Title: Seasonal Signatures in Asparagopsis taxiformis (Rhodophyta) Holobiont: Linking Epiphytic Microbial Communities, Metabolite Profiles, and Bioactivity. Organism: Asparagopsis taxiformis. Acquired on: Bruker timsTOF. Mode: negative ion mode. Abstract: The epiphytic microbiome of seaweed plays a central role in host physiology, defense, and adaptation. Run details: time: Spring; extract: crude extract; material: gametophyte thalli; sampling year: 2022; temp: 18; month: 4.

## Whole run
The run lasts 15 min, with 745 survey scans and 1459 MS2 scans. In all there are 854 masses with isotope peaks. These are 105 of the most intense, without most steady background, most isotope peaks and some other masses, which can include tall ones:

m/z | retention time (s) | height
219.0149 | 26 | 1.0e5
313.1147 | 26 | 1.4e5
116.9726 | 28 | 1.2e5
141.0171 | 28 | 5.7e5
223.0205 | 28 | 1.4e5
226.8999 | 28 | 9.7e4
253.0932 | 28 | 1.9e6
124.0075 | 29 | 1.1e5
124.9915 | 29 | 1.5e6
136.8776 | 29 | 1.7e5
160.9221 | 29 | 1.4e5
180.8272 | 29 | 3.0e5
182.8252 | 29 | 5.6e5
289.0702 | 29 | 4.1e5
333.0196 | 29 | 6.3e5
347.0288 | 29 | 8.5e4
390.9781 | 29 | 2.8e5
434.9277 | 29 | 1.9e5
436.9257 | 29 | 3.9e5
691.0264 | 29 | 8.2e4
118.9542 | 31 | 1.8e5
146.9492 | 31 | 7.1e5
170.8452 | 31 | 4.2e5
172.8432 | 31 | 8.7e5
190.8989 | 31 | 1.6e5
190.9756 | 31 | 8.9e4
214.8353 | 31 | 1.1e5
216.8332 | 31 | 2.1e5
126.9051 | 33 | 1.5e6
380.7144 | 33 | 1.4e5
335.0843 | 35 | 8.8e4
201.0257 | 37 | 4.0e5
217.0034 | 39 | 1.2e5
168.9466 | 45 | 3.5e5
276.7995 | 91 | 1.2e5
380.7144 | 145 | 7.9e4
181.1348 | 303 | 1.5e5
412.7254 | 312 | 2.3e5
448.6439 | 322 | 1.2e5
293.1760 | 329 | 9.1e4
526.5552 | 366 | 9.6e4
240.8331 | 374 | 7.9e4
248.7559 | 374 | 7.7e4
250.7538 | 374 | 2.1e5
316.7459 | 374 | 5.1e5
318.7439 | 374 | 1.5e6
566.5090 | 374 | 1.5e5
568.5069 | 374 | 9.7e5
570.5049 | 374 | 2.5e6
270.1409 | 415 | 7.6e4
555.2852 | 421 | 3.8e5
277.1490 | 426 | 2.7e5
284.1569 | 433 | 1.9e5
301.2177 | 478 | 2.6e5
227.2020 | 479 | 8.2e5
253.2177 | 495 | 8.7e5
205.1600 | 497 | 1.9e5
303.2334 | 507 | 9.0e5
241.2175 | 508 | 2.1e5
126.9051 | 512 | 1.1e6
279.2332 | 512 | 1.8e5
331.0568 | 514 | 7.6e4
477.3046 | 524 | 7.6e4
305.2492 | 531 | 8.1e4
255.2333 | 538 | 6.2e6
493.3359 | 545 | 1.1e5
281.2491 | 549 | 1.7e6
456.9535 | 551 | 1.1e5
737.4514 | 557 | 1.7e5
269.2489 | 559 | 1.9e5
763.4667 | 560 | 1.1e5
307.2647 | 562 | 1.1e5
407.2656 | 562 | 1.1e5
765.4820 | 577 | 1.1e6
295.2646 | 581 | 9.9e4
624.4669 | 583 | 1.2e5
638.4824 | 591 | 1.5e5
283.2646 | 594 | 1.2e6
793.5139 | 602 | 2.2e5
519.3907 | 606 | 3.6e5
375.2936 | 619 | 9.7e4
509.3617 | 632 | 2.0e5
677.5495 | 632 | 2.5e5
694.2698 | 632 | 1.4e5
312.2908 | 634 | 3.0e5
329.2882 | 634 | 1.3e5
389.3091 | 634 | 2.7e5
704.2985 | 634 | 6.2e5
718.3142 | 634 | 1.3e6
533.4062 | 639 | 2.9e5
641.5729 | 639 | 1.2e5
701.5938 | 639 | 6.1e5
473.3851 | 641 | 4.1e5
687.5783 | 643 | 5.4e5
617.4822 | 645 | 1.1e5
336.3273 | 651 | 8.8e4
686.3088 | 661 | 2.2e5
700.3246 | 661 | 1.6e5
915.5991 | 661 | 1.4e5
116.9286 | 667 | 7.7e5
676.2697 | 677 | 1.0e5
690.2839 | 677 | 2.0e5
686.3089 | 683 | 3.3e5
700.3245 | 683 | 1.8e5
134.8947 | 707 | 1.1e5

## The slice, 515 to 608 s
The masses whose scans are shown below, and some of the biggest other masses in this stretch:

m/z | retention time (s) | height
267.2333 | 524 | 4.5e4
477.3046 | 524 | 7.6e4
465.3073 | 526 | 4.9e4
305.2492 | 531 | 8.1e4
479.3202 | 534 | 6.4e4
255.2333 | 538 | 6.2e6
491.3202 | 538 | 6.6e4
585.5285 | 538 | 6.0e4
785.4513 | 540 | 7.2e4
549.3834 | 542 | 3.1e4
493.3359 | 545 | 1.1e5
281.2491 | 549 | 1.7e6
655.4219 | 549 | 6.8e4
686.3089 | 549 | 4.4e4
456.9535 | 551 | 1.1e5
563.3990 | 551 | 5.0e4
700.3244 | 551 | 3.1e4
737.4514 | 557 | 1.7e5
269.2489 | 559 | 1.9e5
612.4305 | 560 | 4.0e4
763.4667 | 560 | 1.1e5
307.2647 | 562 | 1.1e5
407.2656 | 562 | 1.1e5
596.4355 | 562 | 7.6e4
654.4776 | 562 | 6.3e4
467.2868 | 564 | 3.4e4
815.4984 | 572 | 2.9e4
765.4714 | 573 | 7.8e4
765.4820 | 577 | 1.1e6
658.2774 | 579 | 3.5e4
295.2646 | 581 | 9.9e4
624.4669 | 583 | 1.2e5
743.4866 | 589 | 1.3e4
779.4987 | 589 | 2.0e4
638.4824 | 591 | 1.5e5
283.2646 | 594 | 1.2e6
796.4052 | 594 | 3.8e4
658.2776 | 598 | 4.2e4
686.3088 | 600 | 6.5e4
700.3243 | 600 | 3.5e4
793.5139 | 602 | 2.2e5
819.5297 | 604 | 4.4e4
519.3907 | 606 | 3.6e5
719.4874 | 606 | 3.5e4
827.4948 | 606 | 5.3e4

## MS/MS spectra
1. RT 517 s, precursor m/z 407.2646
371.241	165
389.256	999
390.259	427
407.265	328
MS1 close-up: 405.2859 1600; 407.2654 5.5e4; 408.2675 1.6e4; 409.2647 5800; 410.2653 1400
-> Ion formula probably C24H39O3S-. This scan alone may not settle the call.

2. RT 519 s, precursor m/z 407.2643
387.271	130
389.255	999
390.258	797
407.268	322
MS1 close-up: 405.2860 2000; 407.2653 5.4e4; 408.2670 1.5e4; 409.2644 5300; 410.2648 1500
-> Ion formula probably C20H39O8-. This scan alone may not settle the call.
Peaks: 407.268 = C20H39O8- precursor; 389.255 = C20H37O7- loss of H2O

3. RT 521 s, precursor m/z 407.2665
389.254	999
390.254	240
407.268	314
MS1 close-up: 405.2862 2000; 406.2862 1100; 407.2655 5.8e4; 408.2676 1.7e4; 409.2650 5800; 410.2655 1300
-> Ion formula probably C20H39O8-. This scan alone may not settle the call.
Peaks: 407.268 = C20H39O8- precursor; 389.254 = C20H37O7- loss of H2O

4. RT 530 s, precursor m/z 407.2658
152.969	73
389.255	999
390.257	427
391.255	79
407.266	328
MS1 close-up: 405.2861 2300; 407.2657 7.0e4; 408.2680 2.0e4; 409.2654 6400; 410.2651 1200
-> Ion formula probably C20H39O8-. This scan alone may not settle the call.
Peaks: 407.266 = C20H39O8- precursor; 389.255 = C20H37O7- loss of H2O

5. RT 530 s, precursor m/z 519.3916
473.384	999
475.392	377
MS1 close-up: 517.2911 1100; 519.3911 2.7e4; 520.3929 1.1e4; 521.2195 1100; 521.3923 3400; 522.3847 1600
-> Ion formula probably C28H55O8-.
Peaks: 473.384 = C27H53O6- loss of CH2O2

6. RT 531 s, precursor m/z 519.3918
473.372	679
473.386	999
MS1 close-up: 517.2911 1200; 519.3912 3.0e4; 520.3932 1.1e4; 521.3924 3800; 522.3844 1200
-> Ion formula probably C28H55O8-. This scan alone may not settle the call.
Peaks: 473.386 = C27H53O6- loss of CH2O2

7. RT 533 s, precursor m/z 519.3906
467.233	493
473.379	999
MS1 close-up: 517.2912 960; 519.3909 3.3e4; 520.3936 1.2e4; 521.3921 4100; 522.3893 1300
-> Ion formula probably C28H55O8-. This scan alone may not settle the call.

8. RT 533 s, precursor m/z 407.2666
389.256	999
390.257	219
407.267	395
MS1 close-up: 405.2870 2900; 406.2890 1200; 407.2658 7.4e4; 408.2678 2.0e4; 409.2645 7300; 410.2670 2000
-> Ion formula probably C20H39O8-. This scan alone may not settle the call.
Peaks: 407.267 = C20H39O8- precursor; 389.256 = C20H37O7- loss of H2O

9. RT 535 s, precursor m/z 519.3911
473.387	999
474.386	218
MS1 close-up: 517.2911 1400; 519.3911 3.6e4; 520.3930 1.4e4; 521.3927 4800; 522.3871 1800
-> Ion formula C28H55O8-; adduct and structure open.

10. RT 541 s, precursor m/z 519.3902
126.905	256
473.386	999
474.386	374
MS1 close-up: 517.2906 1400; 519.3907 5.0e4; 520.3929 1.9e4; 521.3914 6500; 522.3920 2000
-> Ion formula C28H55O8-; adduct and structure open. This scan alone may not settle the call.
Peaks: 473.386 = C27H53O6- loss of CH2O2

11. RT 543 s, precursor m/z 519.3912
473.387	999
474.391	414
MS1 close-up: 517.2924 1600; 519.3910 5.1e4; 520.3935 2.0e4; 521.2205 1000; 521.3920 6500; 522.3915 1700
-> Ion formula probably C28H55O8-.
Peaks: 473.387 = C27H53O6- loss of CH2O2

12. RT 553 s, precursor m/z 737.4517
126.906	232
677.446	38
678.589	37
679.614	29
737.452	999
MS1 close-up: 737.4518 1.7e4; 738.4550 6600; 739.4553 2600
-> Ion formula probably C37H69O12S-. This scan alone may not settle the call.

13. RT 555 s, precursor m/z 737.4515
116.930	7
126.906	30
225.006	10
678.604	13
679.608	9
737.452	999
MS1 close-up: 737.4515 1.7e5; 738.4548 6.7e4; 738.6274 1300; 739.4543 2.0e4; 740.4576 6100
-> Ion formula probably C37H69O12S-. This scan alone may not settle the call.

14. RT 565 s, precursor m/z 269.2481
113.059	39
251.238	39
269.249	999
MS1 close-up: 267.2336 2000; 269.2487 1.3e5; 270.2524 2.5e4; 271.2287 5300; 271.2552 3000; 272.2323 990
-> Ion formula C17H33O2-; adduct and structure open. This scan alone may not settle the call.
Peaks: 269.249 = C17H33O2- precursor; 251.238 = C17H31O- loss of H2O
Chance of each structure for C17H34O2 [M-H]-: Isopropyl myristate, CCCCCCCCCCCCCC(=O)OC(C)C, p=26%; something else, p=74%

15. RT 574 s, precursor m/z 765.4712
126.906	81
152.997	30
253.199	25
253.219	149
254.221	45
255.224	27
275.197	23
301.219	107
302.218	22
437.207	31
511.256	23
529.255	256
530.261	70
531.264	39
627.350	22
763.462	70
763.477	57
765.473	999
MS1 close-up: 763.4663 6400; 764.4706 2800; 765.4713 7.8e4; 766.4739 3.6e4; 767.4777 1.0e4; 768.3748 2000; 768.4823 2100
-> Level 3: PG 16:1_20:5 | C42H71O10P | [M-H]-. Chain lengths come from the fragments; sn-positions and double-bond positions are open.
Peaks: 765.473 = C42H70O10P- precursor; 301.219 = C20H29O2-

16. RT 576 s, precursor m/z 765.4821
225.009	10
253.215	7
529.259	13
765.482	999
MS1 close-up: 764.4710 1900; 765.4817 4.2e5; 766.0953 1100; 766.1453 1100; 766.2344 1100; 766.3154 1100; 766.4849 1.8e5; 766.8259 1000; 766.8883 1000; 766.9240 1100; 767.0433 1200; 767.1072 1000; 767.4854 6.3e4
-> Ion formula C39H73O12S-; adduct and structure open. This scan alone may not settle the call.

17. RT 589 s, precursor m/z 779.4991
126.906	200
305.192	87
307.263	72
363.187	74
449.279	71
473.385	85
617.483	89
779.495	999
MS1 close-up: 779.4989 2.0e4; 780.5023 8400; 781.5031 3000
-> Ion formula probably C40H75O12S-. This scan alone may not settle the call.

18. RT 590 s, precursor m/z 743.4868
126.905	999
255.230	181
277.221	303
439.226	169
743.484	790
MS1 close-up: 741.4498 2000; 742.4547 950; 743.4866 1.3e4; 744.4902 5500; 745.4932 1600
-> Ion formula C40H72O10P-; adduct and structure open. Some main peaks are unassigned, so the spectrum may be mixed.

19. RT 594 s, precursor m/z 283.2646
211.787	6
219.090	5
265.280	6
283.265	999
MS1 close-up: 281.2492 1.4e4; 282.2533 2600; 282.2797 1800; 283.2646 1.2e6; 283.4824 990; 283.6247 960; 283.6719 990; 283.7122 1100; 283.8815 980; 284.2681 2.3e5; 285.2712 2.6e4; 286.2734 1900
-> Ion formula probably C18H35O2-.

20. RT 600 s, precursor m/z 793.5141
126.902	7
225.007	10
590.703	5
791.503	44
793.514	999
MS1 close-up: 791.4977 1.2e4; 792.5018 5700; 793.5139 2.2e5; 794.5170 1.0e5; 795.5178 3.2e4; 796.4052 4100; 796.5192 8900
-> Ion formula probably C41H77O12S-. This scan alone may not settle the call.

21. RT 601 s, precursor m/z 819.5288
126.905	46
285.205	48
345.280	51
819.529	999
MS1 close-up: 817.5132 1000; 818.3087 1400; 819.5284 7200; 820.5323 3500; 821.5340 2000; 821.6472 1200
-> Ion formula probably C43H79O12S-. This scan alone may not settle the call.

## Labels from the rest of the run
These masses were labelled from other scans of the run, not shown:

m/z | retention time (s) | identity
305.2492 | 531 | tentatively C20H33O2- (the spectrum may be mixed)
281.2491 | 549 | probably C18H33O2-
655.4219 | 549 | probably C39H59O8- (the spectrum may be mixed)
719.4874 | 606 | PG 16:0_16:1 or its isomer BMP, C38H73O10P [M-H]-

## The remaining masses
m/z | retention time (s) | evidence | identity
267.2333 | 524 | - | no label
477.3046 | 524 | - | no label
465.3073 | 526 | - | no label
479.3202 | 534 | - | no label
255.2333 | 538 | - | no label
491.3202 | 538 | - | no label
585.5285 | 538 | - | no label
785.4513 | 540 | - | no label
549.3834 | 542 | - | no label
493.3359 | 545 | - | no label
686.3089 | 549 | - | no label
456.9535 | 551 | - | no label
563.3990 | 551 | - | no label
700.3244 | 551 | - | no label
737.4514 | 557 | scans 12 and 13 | tentatively C37H69O12S-
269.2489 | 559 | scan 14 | probably C17H33O2-
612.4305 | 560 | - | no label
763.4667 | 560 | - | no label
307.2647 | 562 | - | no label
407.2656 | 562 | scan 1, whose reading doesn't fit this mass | no label
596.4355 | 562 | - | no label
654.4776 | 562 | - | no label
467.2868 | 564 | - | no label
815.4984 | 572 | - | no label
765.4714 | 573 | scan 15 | PG 16:1_20:5 or its isomer BMP, C42H71O10P [M-H]-
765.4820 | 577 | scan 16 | probably C39H73O12S-
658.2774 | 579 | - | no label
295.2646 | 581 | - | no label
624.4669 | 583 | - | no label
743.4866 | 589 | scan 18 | probably C40H72O10P- (the spectrum may be mixed)
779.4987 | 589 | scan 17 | tentatively C40H75O12S-
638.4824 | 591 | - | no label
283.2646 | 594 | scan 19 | tentatively C18H35O2-
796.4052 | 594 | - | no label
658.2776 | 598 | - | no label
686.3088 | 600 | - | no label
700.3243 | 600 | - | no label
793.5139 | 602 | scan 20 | tentatively C41H77O12S-
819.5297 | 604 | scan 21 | tentatively C43H79O12S-
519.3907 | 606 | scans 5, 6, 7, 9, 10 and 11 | tentatively C28H55O8-
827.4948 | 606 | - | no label